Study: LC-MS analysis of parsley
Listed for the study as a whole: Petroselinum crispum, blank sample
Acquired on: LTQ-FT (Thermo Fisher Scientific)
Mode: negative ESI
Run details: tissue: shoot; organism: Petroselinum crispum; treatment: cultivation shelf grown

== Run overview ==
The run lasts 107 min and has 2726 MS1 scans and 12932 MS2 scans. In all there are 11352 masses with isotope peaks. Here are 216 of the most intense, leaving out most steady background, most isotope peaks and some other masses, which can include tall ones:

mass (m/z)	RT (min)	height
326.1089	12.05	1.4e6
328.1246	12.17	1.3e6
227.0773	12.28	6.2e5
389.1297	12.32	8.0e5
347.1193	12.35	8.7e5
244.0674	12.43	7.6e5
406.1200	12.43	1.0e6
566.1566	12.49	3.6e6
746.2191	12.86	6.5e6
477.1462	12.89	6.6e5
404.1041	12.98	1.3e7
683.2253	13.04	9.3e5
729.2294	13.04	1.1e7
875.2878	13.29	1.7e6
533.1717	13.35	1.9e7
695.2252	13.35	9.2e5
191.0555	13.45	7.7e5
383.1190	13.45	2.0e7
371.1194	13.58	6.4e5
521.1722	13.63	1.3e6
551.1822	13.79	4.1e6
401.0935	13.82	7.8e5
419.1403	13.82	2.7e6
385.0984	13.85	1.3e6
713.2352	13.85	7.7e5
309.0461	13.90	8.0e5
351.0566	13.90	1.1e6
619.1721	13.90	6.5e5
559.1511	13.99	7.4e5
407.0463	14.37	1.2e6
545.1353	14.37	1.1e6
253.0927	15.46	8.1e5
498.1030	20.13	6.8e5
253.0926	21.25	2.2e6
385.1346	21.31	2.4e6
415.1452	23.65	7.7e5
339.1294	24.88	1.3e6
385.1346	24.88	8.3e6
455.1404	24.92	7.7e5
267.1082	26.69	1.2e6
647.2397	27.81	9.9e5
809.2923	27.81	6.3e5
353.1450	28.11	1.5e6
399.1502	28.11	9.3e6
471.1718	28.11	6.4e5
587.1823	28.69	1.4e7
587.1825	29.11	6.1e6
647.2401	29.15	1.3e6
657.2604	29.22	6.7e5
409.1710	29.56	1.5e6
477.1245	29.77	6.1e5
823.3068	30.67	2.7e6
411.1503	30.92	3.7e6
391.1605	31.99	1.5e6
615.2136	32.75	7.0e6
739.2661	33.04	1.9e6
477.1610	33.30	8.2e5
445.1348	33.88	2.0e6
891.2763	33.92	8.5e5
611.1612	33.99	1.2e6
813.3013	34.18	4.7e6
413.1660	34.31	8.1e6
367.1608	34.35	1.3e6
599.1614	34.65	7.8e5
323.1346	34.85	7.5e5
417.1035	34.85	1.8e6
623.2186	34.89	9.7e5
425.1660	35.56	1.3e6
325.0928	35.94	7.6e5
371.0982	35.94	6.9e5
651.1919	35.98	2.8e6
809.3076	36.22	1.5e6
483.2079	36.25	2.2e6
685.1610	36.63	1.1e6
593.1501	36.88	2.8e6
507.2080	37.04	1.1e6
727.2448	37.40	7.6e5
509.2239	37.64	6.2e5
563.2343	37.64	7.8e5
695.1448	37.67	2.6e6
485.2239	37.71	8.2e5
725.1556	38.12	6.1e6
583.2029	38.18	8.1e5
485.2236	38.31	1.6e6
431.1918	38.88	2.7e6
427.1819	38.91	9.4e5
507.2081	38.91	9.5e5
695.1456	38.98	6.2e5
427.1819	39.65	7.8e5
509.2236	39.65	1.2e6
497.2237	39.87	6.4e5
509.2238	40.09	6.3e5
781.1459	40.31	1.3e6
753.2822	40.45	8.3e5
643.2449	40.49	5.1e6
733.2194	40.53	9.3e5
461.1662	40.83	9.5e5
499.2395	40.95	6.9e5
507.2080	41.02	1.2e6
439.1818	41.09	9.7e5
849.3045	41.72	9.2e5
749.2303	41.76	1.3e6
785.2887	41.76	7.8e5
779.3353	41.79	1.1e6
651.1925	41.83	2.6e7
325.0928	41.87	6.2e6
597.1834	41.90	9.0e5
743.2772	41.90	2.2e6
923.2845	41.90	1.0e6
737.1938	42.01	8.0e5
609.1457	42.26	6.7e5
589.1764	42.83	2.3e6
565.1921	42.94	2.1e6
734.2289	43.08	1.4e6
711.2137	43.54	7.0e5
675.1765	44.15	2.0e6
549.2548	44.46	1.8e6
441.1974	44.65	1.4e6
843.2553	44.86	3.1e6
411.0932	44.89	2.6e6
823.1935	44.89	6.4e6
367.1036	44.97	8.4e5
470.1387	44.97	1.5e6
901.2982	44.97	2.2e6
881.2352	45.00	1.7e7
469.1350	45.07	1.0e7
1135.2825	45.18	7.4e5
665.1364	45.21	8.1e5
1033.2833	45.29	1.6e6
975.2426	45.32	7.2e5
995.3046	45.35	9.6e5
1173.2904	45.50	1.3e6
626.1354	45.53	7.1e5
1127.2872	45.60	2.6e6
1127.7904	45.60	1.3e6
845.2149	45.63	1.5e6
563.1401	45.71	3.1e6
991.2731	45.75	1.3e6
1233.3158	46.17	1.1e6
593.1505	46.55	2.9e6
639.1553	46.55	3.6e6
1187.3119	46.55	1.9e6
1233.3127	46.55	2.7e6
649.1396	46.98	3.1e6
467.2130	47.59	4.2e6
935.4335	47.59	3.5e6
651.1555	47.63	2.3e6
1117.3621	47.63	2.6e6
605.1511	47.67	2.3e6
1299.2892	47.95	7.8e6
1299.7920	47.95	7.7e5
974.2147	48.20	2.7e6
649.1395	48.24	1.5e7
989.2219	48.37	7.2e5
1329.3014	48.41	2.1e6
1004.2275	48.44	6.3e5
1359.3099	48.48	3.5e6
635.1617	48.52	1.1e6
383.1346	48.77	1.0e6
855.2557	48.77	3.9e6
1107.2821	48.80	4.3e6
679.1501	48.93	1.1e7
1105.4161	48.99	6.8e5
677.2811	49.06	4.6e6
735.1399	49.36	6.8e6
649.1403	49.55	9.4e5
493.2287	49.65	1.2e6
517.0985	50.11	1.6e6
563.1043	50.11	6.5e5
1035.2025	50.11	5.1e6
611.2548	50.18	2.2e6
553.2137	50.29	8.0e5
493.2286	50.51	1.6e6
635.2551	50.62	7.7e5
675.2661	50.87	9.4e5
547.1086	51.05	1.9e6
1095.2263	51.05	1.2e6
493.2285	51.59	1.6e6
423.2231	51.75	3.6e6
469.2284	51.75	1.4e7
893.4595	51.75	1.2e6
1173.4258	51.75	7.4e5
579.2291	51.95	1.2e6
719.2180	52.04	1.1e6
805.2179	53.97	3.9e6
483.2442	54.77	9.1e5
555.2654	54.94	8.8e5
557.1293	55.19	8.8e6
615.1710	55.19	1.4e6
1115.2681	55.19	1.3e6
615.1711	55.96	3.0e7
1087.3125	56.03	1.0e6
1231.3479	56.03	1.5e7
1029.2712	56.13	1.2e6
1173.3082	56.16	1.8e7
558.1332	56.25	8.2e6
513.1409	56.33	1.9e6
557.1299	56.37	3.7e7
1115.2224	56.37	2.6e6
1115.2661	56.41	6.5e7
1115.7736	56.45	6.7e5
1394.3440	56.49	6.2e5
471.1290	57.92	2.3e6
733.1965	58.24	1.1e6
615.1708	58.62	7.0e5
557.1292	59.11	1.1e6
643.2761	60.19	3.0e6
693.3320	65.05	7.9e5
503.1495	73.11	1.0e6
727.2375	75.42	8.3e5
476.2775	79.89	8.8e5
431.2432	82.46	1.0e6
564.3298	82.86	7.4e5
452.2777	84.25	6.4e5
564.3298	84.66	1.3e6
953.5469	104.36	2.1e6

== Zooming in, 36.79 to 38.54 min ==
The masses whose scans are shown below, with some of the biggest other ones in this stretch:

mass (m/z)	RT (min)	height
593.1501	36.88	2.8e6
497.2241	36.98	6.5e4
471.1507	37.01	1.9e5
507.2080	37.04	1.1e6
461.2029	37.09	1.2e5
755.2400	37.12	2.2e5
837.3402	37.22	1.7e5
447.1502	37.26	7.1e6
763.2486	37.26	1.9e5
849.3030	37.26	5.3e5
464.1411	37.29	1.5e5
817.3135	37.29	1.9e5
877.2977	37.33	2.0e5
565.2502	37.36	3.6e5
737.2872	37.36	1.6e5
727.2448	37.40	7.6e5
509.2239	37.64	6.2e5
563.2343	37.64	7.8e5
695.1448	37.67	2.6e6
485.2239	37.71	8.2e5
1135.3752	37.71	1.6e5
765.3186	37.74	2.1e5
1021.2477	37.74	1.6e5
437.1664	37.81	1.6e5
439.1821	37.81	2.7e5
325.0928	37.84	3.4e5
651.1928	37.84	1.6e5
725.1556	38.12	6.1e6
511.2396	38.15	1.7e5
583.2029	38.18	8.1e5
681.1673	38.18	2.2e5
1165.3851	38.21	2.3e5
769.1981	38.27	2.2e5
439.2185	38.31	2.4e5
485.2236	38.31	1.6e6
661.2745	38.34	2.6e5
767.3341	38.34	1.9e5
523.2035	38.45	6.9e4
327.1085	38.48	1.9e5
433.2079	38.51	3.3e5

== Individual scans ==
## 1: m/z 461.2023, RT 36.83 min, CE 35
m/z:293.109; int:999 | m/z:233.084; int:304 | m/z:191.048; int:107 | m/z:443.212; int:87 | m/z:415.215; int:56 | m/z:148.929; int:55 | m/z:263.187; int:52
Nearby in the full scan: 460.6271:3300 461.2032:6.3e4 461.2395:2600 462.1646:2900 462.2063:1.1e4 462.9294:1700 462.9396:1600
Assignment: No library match. Tentative formulas, best first: C23H30FN4O3S-, score 0.20.

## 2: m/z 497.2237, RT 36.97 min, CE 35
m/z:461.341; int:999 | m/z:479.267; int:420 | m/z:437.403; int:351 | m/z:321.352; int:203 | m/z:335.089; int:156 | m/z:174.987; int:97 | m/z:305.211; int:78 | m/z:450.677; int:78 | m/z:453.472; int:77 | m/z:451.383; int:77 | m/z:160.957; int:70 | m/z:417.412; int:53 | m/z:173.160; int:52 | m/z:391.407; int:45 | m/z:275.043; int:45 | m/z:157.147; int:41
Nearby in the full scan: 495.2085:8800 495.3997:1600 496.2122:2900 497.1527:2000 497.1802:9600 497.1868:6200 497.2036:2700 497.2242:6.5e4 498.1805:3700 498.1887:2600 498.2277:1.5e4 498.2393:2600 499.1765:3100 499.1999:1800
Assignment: Best ion formula, uncertain: C21H37O13-. Some main peaks are unassigned, so the spectrum may be mixed.

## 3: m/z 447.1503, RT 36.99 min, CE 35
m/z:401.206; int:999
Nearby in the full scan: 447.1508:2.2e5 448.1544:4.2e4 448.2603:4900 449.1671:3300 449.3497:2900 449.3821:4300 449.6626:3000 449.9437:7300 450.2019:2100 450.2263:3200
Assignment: Best ion formula, uncertain: C19H27O12-. A better scan would help confirm this. Some main peaks are unassigned, so the spectrum may be mixed.

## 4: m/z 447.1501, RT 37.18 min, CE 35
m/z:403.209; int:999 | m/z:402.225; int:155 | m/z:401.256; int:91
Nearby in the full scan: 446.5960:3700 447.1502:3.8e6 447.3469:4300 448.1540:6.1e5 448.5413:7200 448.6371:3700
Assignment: Best ion formula, uncertain: C19H27O12-. A better scan would help confirm this. Some main peaks are unassigned, so the spectrum may be mixed.

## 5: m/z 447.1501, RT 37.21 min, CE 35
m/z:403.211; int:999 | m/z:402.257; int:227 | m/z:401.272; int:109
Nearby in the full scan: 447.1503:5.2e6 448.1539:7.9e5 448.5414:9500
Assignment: Best ion formula, uncertain: C19H27O12-. A better scan would help confirm this. Some main peaks are unassigned, so the spectrum may be mixed.

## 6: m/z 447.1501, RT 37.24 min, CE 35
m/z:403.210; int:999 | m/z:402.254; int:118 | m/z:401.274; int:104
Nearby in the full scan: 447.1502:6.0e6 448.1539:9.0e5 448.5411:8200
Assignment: Best ion formula, uncertain: C19H27O12-. A better scan would help confirm this. Some main peaks are unassigned, so the spectrum may be mixed.

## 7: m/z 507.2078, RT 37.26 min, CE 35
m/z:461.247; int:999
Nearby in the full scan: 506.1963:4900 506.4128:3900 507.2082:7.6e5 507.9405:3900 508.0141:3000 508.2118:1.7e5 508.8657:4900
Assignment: Ion formula C22H35O13-; adduct and structure open. A better scan would help confirm this. Some main peaks are unassigned, so the spectrum may be mixed.

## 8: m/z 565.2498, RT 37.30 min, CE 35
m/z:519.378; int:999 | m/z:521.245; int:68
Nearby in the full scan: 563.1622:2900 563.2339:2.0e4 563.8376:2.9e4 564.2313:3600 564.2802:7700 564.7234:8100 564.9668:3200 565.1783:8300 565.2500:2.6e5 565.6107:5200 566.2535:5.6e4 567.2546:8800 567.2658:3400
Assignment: Best ion formula, uncertain: C25H41O14-. A better scan would help confirm this. Some main peaks are unassigned, so the spectrum may be mixed.

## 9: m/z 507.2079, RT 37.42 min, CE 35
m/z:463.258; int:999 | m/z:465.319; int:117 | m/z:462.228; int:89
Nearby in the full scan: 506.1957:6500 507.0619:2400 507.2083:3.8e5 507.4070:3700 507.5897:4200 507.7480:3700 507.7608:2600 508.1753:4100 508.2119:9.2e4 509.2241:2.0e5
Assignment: Ion formula C22H35O13-; adduct and structure open. A better scan would help confirm this. Some main peaks are unassigned, so the spectrum may be mixed.

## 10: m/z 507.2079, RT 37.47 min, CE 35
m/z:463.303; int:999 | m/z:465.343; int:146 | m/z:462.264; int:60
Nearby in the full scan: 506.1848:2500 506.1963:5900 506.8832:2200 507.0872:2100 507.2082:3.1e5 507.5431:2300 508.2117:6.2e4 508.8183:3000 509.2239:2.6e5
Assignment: Ion formula C22H35O13-; adduct and structure open. A better scan would help confirm this. Some main peaks are unassigned, so the spectrum may be mixed.

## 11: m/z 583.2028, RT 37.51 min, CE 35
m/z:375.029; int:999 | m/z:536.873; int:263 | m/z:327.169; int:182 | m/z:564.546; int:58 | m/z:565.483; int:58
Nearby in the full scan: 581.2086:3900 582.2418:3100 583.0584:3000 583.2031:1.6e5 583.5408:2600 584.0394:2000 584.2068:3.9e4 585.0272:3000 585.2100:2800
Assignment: Best ion formula, uncertain: C27H35O14-. A better scan would help confirm this. Some main peaks are unassigned, so the spectrum may be mixed.

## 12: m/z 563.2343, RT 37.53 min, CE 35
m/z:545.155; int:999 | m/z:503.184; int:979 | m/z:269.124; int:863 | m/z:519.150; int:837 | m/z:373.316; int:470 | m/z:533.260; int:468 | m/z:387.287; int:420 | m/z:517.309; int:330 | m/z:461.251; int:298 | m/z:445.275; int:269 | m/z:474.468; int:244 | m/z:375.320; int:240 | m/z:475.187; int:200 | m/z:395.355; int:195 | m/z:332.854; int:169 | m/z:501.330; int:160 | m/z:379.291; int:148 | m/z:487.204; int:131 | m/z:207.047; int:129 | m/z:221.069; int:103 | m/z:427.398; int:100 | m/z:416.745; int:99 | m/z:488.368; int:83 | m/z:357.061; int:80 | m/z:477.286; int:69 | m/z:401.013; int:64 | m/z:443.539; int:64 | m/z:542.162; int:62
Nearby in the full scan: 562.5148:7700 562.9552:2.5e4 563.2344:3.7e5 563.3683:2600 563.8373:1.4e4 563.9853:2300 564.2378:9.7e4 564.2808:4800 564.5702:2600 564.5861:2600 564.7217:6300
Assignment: Best ion formula, uncertain: C25H39O14-. A better scan would help confirm this. Some main peaks are unassigned, so the spectrum may be mixed.

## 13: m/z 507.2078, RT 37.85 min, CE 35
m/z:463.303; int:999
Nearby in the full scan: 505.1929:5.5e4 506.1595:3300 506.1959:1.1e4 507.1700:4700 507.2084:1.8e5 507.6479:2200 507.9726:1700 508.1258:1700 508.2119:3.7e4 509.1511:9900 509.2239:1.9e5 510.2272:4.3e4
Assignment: Ion formula C22H35O13-; adduct and structure open. A better scan would help confirm this. Some main peaks are unassigned, so the spectrum may be mixed.

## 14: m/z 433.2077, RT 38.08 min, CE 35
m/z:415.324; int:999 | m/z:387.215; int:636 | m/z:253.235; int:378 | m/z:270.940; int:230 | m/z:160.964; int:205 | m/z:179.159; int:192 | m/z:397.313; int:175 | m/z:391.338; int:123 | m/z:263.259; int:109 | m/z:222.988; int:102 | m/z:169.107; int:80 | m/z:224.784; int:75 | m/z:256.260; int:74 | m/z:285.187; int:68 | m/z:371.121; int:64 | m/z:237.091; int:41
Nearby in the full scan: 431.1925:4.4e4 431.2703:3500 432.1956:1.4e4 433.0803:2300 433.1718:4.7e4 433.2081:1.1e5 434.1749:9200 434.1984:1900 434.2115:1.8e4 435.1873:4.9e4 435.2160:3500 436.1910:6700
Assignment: Best ion formula, uncertain: C20H33O10-. A better scan would help confirm this. Some main peaks are unassigned, so the spectrum may be mixed.

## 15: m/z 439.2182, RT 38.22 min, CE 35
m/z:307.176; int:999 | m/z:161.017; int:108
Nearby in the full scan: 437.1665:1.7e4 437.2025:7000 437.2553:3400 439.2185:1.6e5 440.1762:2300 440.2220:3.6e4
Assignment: Best ion formula, uncertain: C19H35O11-.
Peak assignments: 307.176 = C14H27O7-

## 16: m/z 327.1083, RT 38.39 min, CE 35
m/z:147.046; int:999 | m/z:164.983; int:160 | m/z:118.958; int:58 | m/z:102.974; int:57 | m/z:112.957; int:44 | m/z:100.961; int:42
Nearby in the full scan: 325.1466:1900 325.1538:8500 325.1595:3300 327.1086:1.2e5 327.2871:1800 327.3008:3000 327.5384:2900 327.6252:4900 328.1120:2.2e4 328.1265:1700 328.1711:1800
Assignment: Best ion formula, uncertain: C15H19O8-. A better scan would help confirm this.
Ranked candidates: Bis(2-methoxyethyl) phthalate, COCCOC(=O)c1ccccc1C(=O)OCCOC as [M+HCOO]-: 0.36 | O=C(O)C(COC1OC(CO)C(O)C(O)C1O)c1ccccc1 as [M-H]-: 0.04 | something else: 0.60
Peak assignments: 147.046 = C9H7O2-

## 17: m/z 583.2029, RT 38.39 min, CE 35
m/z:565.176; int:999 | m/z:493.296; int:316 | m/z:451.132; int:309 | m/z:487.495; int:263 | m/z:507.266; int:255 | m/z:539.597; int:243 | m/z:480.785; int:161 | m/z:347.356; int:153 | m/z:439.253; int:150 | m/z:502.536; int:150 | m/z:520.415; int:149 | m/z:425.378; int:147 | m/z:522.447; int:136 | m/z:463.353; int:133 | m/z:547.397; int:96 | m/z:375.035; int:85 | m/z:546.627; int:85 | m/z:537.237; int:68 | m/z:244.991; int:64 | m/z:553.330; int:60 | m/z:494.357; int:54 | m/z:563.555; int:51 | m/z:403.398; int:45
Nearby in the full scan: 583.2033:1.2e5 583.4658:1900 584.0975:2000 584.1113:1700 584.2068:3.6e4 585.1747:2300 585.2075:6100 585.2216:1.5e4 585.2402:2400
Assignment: Best ion formula, uncertain: C27H35O14-. A better scan would help confirm this. Some main peaks are unassigned, so the spectrum may be mixed.

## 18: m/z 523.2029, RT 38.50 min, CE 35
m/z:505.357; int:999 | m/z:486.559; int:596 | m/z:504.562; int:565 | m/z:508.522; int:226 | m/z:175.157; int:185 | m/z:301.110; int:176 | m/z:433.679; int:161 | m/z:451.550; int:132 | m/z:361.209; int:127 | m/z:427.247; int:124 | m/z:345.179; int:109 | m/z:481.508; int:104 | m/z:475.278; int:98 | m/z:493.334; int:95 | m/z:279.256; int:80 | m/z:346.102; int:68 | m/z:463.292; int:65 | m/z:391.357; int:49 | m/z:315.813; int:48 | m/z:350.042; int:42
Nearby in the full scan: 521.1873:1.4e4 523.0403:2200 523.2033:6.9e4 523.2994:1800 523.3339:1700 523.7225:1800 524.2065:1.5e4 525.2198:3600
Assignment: Best ion formula, uncertain: C22H35O14-. This ion alone may not settle the call. Some main peaks are unassigned, so the spectrum may be mixed.

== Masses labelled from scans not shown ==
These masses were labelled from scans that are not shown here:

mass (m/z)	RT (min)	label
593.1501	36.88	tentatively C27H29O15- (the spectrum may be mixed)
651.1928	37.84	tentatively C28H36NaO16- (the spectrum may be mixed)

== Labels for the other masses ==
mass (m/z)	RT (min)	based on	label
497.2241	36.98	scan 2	tentatively C21H37O13- (the spectrum may be mixed)
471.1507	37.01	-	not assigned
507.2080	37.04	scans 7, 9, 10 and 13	probably C22H35O13- (the spectrum may be mixed)
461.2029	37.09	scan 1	not assigned
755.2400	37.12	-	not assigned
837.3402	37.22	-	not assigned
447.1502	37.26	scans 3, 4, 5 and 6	tentatively C19H27O12- (the spectrum may be mixed)
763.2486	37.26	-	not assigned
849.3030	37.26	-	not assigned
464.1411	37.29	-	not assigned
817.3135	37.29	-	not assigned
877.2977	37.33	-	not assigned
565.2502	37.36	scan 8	tentatively C25H41O14- (the spectrum may be mixed)
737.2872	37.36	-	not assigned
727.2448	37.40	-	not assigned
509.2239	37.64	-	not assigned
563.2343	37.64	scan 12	tentatively C25H39O14- (the spectrum may be mixed)
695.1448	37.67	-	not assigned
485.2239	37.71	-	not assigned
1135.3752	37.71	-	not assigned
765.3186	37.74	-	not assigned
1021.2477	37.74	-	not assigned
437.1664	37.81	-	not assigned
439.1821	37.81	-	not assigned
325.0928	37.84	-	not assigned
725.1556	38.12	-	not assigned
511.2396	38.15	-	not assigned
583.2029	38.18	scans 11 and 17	tentatively C27H35O14- (the spectrum may be mixed)
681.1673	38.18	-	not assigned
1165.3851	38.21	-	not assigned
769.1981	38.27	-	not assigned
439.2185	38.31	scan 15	tentatively C19H35O11-
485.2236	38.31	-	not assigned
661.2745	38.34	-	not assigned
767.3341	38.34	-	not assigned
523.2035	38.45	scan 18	tentatively C22H35O14- (the spectrum may be mixed)
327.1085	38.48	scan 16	tentatively C15H19O8-
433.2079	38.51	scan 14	tentatively C20H33O10- (the spectrum may be mixed)